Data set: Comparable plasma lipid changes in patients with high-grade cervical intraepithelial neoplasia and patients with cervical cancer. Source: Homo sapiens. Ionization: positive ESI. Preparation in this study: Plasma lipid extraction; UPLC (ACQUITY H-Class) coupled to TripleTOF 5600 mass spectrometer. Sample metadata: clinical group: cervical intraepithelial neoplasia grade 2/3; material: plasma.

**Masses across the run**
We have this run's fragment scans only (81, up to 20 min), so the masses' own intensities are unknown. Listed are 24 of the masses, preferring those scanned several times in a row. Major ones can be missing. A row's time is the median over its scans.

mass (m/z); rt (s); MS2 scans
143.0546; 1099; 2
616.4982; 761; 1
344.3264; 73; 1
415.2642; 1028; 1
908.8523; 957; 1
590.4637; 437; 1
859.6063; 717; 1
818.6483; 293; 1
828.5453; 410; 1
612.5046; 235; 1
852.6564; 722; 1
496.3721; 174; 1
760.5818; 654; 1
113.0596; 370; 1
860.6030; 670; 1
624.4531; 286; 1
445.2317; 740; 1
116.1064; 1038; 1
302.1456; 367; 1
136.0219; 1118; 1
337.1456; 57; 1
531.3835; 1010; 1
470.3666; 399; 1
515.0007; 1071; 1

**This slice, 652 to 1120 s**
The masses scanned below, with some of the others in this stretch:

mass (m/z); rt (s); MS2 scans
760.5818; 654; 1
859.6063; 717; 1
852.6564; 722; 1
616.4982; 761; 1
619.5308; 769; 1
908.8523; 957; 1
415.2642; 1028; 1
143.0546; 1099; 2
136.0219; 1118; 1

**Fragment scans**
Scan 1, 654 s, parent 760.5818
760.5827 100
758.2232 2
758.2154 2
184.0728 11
Probably PC 34:1, C42H82NO8P, as [M+H]+.

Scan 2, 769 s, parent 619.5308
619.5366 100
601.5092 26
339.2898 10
Best ion formula, uncertain: C39H71O5+.

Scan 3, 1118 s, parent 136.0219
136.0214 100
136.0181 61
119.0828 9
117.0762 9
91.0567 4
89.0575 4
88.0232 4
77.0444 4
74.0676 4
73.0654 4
Best ion formula, uncertain: C7H6NS+. This spectrum alone may not be enough to confirm it.

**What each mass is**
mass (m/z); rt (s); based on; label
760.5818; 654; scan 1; likely PC 34:1, C42H82NO8P [M+H]+
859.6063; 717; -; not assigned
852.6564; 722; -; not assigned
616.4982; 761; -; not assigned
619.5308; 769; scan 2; tentatively C39H71O5+
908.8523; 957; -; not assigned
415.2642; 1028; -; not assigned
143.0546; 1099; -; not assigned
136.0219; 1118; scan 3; tentatively C7H6NS+